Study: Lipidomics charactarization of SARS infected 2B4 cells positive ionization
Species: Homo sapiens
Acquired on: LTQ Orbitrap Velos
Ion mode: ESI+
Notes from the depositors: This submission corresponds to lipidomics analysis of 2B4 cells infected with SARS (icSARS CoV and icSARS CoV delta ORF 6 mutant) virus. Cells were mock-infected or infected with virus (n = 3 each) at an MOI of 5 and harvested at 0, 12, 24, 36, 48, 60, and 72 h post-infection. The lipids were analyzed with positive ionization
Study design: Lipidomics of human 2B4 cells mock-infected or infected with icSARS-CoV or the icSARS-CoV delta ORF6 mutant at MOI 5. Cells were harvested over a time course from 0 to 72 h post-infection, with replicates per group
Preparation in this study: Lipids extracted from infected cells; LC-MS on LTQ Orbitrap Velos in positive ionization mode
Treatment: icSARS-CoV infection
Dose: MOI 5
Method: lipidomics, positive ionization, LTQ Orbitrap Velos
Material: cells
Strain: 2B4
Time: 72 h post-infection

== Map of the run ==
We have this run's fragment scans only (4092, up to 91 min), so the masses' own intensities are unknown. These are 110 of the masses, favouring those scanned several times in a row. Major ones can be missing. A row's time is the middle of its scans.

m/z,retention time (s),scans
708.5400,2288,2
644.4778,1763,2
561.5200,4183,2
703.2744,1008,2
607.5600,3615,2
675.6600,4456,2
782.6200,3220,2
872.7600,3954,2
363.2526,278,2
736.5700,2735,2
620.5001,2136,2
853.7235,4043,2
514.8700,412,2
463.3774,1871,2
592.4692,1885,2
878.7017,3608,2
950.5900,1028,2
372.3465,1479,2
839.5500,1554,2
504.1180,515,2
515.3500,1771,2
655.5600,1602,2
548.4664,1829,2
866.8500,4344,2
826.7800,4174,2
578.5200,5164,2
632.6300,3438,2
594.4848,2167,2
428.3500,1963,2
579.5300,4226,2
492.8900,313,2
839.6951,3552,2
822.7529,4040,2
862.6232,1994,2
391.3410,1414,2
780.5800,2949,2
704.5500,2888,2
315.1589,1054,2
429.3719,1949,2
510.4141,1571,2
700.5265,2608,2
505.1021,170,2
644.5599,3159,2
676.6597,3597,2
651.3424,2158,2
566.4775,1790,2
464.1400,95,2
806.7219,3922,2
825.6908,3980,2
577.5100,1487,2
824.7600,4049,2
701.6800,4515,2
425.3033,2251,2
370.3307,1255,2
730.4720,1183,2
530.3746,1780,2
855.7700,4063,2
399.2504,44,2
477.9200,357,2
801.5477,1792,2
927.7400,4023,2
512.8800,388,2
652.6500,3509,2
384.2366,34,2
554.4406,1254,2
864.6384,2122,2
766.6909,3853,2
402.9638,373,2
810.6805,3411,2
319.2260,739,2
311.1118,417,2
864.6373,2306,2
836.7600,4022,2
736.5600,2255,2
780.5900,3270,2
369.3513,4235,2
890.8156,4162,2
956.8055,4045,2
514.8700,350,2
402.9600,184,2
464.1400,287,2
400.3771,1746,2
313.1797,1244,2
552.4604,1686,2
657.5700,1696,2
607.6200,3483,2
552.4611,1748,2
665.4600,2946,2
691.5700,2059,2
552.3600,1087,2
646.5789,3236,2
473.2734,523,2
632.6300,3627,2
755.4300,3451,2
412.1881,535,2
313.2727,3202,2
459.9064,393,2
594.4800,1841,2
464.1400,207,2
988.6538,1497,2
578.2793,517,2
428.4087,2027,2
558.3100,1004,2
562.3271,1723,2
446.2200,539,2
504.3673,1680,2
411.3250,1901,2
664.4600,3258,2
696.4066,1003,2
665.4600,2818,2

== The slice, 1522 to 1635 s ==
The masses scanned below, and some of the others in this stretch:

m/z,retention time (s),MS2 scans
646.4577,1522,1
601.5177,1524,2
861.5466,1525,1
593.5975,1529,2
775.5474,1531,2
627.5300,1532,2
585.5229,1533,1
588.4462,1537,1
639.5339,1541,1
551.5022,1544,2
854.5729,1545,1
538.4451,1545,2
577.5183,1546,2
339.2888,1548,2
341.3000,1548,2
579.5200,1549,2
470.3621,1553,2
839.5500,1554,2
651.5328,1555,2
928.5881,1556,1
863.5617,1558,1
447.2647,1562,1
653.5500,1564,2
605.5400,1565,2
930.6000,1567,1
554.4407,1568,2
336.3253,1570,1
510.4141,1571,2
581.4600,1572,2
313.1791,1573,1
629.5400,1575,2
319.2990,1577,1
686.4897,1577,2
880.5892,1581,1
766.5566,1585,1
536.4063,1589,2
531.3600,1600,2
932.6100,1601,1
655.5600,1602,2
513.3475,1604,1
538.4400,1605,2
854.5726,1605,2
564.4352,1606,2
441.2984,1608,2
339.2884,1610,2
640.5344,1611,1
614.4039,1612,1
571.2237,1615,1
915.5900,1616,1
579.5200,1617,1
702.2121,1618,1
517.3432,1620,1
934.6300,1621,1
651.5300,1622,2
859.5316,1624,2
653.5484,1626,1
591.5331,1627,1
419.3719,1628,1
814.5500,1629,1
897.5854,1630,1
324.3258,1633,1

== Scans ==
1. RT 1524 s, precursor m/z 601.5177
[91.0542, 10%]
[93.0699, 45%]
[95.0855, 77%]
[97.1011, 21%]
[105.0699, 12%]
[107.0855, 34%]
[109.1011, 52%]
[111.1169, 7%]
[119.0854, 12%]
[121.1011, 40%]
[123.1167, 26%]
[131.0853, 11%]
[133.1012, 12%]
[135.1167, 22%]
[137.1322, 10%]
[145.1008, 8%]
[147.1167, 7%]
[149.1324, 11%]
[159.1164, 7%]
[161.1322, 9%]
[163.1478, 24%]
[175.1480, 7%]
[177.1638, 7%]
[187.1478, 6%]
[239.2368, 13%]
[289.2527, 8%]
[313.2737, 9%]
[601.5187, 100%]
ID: Likely formula C39H70O5 ([M+H-H2O]+, ion C39H69O4+). Estimated probability 0.96. Likely class: Glycerolipids.
Peak assignments:
601.5187 = precursor
313.2737 = C19H37O3+
289.2527 = C20H33O+
239.2368 = C16H31O+
187.1478 = C14H19+
177.1638 = C13H21+
175.1480 = C13H19+
163.1478 = C12H19+
161.1322 = C12H17+
159.1164 = C12H15+
149.1324 = C11H17+
147.1167 = C11H15+
145.1008 = C11H13+
137.1322 = C10H17+
135.1167 = C10H15+
133.1012 = C10H13+
131.0853 = C10H11+
123.1167 = C9H15+
121.1011 = C9H13+
119.0854 = C9H11+
111.1169 = C8H15+
109.1011 = C8H13+
107.0855 = C8H11+
105.0699 = C8H9+
97.1011 = C7H13+
95.0855 = C7H11+
93.0699 = C7H9+
91.0542 = C7H7+

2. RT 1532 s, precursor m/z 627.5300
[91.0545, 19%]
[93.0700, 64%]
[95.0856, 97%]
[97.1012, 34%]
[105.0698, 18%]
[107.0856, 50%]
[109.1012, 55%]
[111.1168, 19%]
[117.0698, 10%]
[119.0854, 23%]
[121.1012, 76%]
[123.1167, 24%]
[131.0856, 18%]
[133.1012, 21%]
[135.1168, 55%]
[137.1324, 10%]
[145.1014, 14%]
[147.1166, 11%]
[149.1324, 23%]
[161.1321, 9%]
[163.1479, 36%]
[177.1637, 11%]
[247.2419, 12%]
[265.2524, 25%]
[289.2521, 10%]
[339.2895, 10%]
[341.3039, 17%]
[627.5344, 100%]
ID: Likely formula C41H72O5 ([M+H-H2O]+, ion C41H71O4+). Estimated probability 0.99. Likely class: Glycerolipids.
Peak assignments:
627.5344 = precursor
341.3039 = C21H41O3+
339.2895 = C21H39O3+
289.2521 = C20H33O+
265.2524 = C18H33O+
247.2419 = C18H31+
177.1637 = C13H21+
163.1479 = C12H19+
161.1321 = C12H17+
149.1324 = C11H17+
147.1166 = C11H15+
145.1014 = C11H13+
137.1324 = C10H17+
135.1168 = C10H15+
133.1012 = C10H13+
131.0856 = C10H11+
123.1167 = C9H15+
121.1012 = C9H13+
119.0854 = C9H11+
117.0698 = C9H9+
111.1168 = C8H15+
109.1012 = C8H13+
107.0856 = C8H11+
105.0698 = C8H9+
97.1012 = C7H13+
95.0856 = C7H11+
93.0700 = C7H9+
91.0545 = C7H7+

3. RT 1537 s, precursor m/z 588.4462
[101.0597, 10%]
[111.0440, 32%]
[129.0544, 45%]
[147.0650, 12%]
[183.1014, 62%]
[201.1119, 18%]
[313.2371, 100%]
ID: Likely formula C32H58O8 ([M+NH4]+, ion C32H62NO8+). Estimated probability 0.96.
Peak assignments:
313.2371 = C18H33O4+
201.1119 = C10H17O4+
183.1014 = C10H15O3+
147.0650 = C6H11O4+
129.0544 = C6H9O3+
111.0440 = C6H7O2+
101.0597 = C5H9O2+

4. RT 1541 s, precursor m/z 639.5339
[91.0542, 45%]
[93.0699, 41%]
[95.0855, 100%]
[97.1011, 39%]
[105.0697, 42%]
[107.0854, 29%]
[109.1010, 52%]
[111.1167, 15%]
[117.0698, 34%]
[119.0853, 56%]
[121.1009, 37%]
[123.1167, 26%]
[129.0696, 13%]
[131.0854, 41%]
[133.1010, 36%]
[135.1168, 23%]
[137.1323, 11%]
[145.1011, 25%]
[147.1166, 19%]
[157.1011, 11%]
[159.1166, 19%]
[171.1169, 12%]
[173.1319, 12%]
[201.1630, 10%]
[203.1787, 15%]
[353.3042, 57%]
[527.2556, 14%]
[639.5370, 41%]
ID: Best ion formula, uncertain: C42H71O4+.
Peak assignments:
639.5370 = precursor
353.3042 = C22H41O3+
203.1787 = C15H23+
201.1630 = C15H21+
173.1319 = C13H17+
171.1169 = C13H15+
159.1166 = C12H15+
157.1011 = C12H13+
147.1166 = C11H15+
145.1011 = C11H13+
137.1323 = C10H17+
135.1168 = C10H15+
133.1010 = C10H13+
131.0854 = C10H11+
129.0696 = C10H9+
123.1167 = C9H15+
121.1009 = C9H13+
119.0853 = C9H11+
117.0698 = C9H9+
111.1167 = C8H15+
109.1010 = C8H13+
107.0854 = C8H11+
105.0697 = C8H9+
97.1011 = C7H13+
95.0855 = C7H11+
93.0699 = C7H9+
91.0542 = C7H7+

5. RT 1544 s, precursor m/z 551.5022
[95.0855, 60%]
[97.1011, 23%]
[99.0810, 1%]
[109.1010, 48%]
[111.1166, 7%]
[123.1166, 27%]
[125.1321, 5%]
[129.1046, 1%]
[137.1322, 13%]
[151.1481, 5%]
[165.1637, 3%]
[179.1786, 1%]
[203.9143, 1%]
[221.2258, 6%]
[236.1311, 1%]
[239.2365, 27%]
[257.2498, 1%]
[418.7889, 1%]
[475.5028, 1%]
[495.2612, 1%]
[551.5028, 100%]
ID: Composition C35H67O4+; not identified further. Estimated probability 1.00. Likely class: Glycerolipids.
Peak assignments:
551.5028 = precursor
239.2365 = C16H31O+
221.2258 = C16H29+
165.1637 = C12H21+
151.1481 = C11H19+
137.1322 = C10H17+
125.1321 = C9H17+
123.1166 = C9H15+
111.1166 = C8H15+
109.1010 = C8H13+
97.1011 = C7H13+
95.0855 = C7H11+

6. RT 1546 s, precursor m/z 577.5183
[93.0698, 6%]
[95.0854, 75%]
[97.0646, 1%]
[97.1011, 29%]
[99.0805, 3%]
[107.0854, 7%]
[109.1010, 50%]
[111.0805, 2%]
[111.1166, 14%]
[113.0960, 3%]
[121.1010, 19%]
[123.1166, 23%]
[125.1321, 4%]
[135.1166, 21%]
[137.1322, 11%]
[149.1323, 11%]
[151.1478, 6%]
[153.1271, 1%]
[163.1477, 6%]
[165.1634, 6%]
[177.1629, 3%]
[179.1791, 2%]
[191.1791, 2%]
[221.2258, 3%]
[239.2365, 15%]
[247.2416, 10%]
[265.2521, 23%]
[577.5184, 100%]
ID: Composition C37H69O4+; not identified further. Estimated probability 1.00. Likely class: Glycerolipids.
Peak assignments:
577.5184 = precursor
265.2521 = C18H33O+
247.2416 = C18H31+
239.2365 = C16H31O+
221.2258 = C16H29+
165.1634 = C12H21+
163.1477 = C12H19+
151.1478 = C11H19+
149.1323 = C11H17+
137.1322 = C10H17+
135.1166 = C10H15+
125.1321 = C9H17+
123.1166 = C9H15+
121.1010 = C9H13+
111.1166 = C8H15+
109.1010 = C8H13+
107.0854 = C8H11+
97.1011 = C7H13+
95.0854 = C7H11+
93.0698 = C7H9+

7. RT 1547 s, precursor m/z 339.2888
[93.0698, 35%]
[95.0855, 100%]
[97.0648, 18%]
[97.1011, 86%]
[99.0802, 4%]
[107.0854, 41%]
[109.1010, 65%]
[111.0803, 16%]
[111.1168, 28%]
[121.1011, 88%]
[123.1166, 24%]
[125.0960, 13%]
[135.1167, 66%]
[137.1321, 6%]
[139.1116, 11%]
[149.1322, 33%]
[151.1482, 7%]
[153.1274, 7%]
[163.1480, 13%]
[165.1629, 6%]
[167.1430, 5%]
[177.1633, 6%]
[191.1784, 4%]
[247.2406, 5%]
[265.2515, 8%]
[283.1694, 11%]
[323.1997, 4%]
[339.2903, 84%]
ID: Composition C21H39O3+; not identified further. Estimated probability 1.00.
Peak assignments:
339.2903 = precursor
265.2515 = C18H33O+
191.1784 = C14H23+
177.1633 = C13H21+
167.1430 = C11H19O+
165.1629 = C12H21+
163.1480 = C12H19+
153.1274 = C10H17O+
151.1482 = C11H19+
149.1322 = C11H17+
139.1116 = C9H15O+
137.1321 = C10H17+
135.1167 = C10H15+
125.0960 = C8H13O+
123.1166 = C9H15+
121.1011 = C9H13+
111.1168 = C8H15+
111.0803 = C7H11O+
109.1010 = C8H13+
107.0854 = C8H11+
99.0802 = C6H11O+
97.1011 = C7H13+
97.0648 = C6H9O+
95.0855 = C7H11+
93.0698 = C7H9+

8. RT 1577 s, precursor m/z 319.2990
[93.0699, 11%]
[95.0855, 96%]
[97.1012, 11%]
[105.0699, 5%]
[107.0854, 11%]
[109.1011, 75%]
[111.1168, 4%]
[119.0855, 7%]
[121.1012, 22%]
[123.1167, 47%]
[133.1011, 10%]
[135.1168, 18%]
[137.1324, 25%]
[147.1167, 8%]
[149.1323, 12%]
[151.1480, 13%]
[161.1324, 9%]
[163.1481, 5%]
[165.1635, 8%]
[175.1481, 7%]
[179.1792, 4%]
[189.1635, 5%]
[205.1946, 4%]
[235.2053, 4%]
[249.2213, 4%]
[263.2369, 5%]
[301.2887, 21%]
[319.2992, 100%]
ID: Composition C22H39O+; not identified further. Estimated probability 1.00. Likely class: Fatty Acyls.
Peak assignments:
319.2992 = precursor
301.2887 = C22H37+
263.2369 = C18H31O+
249.2213 = C17H29O+
235.2053 = C16H27O+
189.1635 = C14H21+
179.1792 = C13H23+
175.1481 = C13H19+
165.1635 = C12H21+
163.1481 = C12H19+
161.1324 = C12H17+
151.1480 = C11H19+
149.1323 = C11H17+
147.1167 = C11H15+
137.1324 = C10H17+
135.1168 = C10H15+
133.1011 = C10H13+
123.1167 = C9H15+
121.1012 = C9H13+
119.0855 = C9H11+
111.1168 = C8H15+
109.1011 = C8H13+
107.0854 = C8H11+
105.0699 = C8H9+
97.1012 = C7H13+
95.0855 = C7H11+
93.0699 = C7H9+

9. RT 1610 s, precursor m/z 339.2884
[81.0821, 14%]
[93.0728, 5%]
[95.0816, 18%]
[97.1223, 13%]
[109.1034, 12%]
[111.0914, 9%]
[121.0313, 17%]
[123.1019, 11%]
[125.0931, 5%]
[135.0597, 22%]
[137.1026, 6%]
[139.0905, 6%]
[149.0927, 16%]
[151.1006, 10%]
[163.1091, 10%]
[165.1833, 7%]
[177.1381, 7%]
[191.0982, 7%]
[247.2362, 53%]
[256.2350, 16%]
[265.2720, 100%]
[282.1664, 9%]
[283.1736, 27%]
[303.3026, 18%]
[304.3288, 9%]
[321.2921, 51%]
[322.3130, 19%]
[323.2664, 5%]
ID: Composition C21H39O3+; not identified further. This scan alone may not settle the call. Some main peaks are unassigned, so the spectrum may be mixed.

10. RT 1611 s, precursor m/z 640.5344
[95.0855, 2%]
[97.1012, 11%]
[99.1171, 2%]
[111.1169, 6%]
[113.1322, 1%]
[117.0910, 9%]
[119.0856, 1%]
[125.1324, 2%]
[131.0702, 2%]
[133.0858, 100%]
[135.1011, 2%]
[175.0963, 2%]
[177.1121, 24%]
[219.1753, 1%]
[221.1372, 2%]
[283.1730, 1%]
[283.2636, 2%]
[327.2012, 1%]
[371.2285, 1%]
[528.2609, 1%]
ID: [M+NH4]+ of C34H70O9; a weak lead is CCCCCCCCCCCCCCCCCCOCCOCCOCCOCCOCCOCCOCCOCCO or something close to it. Estimated probability 0.67. Likely class: Organooxygen compounds.
Peak assignments:
117.0910 = C6H13O2+
111.1169 = C8H15+
97.1012 = C7H13+

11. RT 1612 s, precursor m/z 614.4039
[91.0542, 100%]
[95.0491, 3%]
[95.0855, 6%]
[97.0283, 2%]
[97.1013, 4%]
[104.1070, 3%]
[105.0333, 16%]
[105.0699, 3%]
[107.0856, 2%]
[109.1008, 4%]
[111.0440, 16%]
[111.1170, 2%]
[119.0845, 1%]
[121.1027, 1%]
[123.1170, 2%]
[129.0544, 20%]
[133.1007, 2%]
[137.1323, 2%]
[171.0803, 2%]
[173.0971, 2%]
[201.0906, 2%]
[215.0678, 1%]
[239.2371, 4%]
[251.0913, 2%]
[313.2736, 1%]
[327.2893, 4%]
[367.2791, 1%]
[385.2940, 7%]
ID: Likely formula C36H52O7 ([M+NH4]+, ion C36H56NO7+). Estimated probability 0.86.
Peak assignments:
385.2940 = C22H41O5+
327.2893 = C20H39O3+
129.0544 = C6H9O3+
111.0440 = C6H7O2+
105.0333 = C7H5O+
97.1013 = C7H13+
95.0855 = C7H11+
91.0542 = C7H7+

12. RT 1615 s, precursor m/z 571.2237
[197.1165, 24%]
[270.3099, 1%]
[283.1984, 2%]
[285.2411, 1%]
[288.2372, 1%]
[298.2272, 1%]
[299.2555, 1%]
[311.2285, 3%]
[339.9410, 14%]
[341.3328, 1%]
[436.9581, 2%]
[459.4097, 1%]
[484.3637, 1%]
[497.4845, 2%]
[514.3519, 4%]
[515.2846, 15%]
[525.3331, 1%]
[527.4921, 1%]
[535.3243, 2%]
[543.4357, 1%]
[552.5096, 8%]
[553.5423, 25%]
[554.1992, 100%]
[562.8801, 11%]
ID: Formula candidates: C24H35N4O12+ 0.36. Neutral losses: NH3 to 554.1992.

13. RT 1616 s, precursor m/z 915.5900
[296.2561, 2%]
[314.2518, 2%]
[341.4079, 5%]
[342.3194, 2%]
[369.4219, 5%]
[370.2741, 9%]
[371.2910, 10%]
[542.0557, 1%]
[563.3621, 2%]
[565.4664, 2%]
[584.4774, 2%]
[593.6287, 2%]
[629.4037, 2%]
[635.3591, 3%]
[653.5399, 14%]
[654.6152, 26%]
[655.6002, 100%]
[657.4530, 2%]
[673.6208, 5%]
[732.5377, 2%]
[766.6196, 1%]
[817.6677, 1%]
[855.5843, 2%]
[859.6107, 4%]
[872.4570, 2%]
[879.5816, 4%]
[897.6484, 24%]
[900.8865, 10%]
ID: Tentatively the lipid PI 40:4 (C49H87O13P, [M+H]+). This scan alone may not settle the call. Estimated probability 0.69.
Peak assignments:
655.6002 = C44H79O3+

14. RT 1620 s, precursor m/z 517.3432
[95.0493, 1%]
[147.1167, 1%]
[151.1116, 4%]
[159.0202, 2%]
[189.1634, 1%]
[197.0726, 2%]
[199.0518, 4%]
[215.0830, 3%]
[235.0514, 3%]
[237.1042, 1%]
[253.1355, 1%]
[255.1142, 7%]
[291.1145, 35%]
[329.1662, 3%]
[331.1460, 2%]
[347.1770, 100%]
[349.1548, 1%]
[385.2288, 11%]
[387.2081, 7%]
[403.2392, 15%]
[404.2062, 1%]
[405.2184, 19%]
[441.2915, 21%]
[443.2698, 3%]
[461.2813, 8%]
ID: Best ion formula, uncertain: C31H50O4P+. Estimated probability 0.55.
Peak assignments:
461.2813 = C27H42O4P+
405.2184 = C23H34O4P+
403.2392 = C24H36O3P+
387.2081 = C23H32O3P+
347.1770 = C20H28O3P+
291.1145 = C16H20O3P+
255.1142 = C13H20O3P+
199.0518 = C9H12O3P+
151.1116 = C10H15O+

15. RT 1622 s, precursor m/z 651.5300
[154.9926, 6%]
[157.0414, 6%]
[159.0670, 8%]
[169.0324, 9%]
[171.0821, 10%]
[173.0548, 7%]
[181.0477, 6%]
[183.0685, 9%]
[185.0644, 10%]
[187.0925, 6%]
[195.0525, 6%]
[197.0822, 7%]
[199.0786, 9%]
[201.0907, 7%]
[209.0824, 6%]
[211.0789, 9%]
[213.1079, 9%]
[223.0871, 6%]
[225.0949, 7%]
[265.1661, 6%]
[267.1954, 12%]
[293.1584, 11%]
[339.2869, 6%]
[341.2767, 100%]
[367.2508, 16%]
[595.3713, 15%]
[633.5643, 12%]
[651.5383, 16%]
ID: Composition C43H71O4+; not identified further. This scan alone may not settle the call. Some main peaks are unassigned, so the spectrum may be mixed.

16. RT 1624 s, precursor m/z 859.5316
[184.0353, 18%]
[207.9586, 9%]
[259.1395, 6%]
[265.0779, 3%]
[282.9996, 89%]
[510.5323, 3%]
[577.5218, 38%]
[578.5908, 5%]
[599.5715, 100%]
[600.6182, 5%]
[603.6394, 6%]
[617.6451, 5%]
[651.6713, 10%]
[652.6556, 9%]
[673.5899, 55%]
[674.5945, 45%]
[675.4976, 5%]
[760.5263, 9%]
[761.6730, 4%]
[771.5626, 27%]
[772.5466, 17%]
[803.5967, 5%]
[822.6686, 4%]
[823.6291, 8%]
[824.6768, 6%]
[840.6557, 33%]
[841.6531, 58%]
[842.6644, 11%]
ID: Best ion formula, uncertain: C45H80O13P+. This scan alone may not settle the call.

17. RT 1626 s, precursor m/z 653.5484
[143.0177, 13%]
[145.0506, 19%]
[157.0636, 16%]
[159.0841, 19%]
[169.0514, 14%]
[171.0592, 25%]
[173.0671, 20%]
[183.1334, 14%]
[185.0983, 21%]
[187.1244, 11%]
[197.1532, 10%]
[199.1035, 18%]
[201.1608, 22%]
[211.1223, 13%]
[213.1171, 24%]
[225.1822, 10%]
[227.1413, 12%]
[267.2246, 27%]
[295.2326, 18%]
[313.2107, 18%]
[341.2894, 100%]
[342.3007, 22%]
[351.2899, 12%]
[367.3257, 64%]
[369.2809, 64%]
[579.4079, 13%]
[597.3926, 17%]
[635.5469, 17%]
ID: Composition C43H73O4+; not identified further. This scan alone may not settle the call. Some main peaks are unassigned, so the spectrum may be mixed.

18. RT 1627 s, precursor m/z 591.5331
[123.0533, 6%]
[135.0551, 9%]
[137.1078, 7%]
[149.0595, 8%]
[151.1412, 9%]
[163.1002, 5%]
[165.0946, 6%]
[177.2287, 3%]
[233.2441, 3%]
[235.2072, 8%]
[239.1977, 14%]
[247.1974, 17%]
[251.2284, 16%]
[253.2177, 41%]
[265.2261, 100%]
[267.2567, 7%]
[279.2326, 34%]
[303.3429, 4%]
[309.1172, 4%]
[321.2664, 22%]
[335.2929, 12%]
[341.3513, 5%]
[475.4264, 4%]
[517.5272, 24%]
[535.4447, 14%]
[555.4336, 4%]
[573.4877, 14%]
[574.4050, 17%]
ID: Best ion formula, uncertain: C38H71O4+. This scan alone may not settle the call.

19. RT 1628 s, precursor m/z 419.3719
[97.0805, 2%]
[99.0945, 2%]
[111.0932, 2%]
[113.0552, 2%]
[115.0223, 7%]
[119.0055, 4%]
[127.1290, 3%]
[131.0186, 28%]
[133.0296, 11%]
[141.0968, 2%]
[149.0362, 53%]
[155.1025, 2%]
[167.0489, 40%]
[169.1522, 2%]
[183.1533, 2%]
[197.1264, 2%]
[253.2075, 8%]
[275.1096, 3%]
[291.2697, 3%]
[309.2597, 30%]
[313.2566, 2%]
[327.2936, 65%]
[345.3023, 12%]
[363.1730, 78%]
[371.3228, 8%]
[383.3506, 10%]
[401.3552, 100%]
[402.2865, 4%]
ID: Composition C24H51O5+; not identified further. This scan alone may not settle the call. Some main peaks are unassigned, so the spectrum may be mixed.

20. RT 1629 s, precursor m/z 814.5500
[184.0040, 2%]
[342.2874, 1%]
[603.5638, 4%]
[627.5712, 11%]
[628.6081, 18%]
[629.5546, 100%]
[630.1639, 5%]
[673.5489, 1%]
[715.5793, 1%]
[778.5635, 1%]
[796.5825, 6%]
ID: Best ion formula, uncertain: C44H79NO10P+. The selected precursor is its M+2 isotope peak.

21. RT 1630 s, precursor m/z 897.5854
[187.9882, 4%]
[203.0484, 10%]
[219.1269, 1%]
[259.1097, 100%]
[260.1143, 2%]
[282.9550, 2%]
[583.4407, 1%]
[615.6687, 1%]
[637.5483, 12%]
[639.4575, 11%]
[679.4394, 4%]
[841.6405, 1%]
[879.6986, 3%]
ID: Best ion formula, uncertain: C49H86O12P+. Another ion of the same compound would help confirm this. Estimated probability 0.56.
Peak assignments:
639.4575 = C33H68O9P+
259.1097 = C12H20O4P+

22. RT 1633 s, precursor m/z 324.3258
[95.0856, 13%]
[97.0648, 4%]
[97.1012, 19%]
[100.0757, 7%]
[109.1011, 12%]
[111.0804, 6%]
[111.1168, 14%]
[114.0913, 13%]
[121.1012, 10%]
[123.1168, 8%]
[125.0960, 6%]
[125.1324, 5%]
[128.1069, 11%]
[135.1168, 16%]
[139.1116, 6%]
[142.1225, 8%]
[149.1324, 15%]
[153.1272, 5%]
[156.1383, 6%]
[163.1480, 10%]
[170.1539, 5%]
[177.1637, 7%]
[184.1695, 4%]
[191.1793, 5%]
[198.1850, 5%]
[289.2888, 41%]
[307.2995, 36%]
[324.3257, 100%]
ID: Likely formula C21H41NO ([M+H]+, ion C21H42NO+). Estimated probability 0.94. Likely class: Fatty Acyls.
Peak assignments:
324.3257 = precursor
307.2995 = C21H39O+
289.2888 = C21H37+
198.1850 = C12H24NO+
184.1695 = C11H22NO+
177.1637 = C13H21+
170.1539 = C10H20NO+
163.1480 = C12H19+
156.1383 = C9H18NO+
153.1272 = C10H17O+
149.1324 = C11H17+
142.1225 = C8H16NO+
139.1116 = C9H15O+
135.1168 = C10H15+
128.1069 = C7H14NO+
125.1324 = C9H17+
125.0960 = C8H13O+
123.1168 = C9H15+
121.1012 = C9H13+
114.0913 = C6H12NO+
111.1168 = C8H15+
111.0804 = C7H11O+
109.1011 = C8H13+
100.0757 = C5H10NO+
97.1012 = C7H13+
97.0648 = C6H9O+
95.0856 = C7H11+

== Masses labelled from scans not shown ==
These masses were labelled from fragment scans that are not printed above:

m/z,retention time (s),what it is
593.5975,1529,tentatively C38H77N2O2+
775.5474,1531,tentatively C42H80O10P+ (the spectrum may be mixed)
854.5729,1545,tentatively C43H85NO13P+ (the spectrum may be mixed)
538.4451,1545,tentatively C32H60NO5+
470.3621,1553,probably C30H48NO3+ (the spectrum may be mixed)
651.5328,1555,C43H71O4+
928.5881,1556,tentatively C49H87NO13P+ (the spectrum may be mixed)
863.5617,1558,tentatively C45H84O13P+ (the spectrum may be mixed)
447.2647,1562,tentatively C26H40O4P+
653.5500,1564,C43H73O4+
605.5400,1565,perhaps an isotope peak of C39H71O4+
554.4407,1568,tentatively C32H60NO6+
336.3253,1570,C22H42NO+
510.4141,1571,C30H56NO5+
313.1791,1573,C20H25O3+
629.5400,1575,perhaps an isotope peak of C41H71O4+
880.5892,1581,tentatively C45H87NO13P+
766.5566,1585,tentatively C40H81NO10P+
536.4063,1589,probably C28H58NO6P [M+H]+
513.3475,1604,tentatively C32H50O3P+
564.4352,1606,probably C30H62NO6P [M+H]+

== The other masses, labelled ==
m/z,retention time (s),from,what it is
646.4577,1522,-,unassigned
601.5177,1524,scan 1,probably C39H70O5 [M+H-H2O]+
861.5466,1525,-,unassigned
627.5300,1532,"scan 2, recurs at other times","probably C41H72O5 [M+H-H2O]+ (perhaps background, or a peak's tail)"
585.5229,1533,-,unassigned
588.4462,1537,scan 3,probably C32H58O8 [M+NH4]+
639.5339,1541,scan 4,tentatively C42H71O4+
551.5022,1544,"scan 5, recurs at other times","C35H67O4+ (perhaps background, or a peak's tail)"
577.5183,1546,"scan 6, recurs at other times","C37H69O4+ (perhaps background, or a peak's tail)"
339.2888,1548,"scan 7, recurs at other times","C21H39O3+ (perhaps background, or a peak's tail)"
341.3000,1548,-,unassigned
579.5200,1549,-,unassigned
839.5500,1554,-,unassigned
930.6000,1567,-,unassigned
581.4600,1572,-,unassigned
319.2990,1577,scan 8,C22H39O+
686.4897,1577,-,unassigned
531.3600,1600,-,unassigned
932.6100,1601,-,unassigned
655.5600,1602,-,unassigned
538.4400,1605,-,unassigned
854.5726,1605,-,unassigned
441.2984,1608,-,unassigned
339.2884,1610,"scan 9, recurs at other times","probably C21H39O3+ (the spectrum may be mixed) (perhaps background, or a peak's tail)"
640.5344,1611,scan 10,"tentatively CCCCCCCCCCCCCCCCCCOCCOCCOCCOCCOCCOCCOCCOCCO or an isomer, C34H70O9 [M+NH4]+, usually a lab contaminant"
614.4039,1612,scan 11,probably C36H52O7 [M+NH4]+
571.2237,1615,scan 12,unassigned
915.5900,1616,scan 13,"tentatively PI 40:4, C49H87O13P [M+H]+"
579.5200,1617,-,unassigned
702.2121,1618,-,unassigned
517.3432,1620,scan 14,tentatively C31H50O4P+
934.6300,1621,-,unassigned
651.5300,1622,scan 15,probably C43H71O4+ (the spectrum may be mixed)
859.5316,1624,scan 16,tentatively C45H80O13P+
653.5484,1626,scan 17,probably C43H73O4+ (the spectrum may be mixed)
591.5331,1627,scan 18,tentatively C38H71O4+
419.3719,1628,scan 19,probably C24H51O5+ (the spectrum may be mixed)
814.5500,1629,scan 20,perhaps an isotope peak of C44H79NO10P+
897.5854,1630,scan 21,tentatively C49H86O12P+
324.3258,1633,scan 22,probably C21H41NO [M+H]+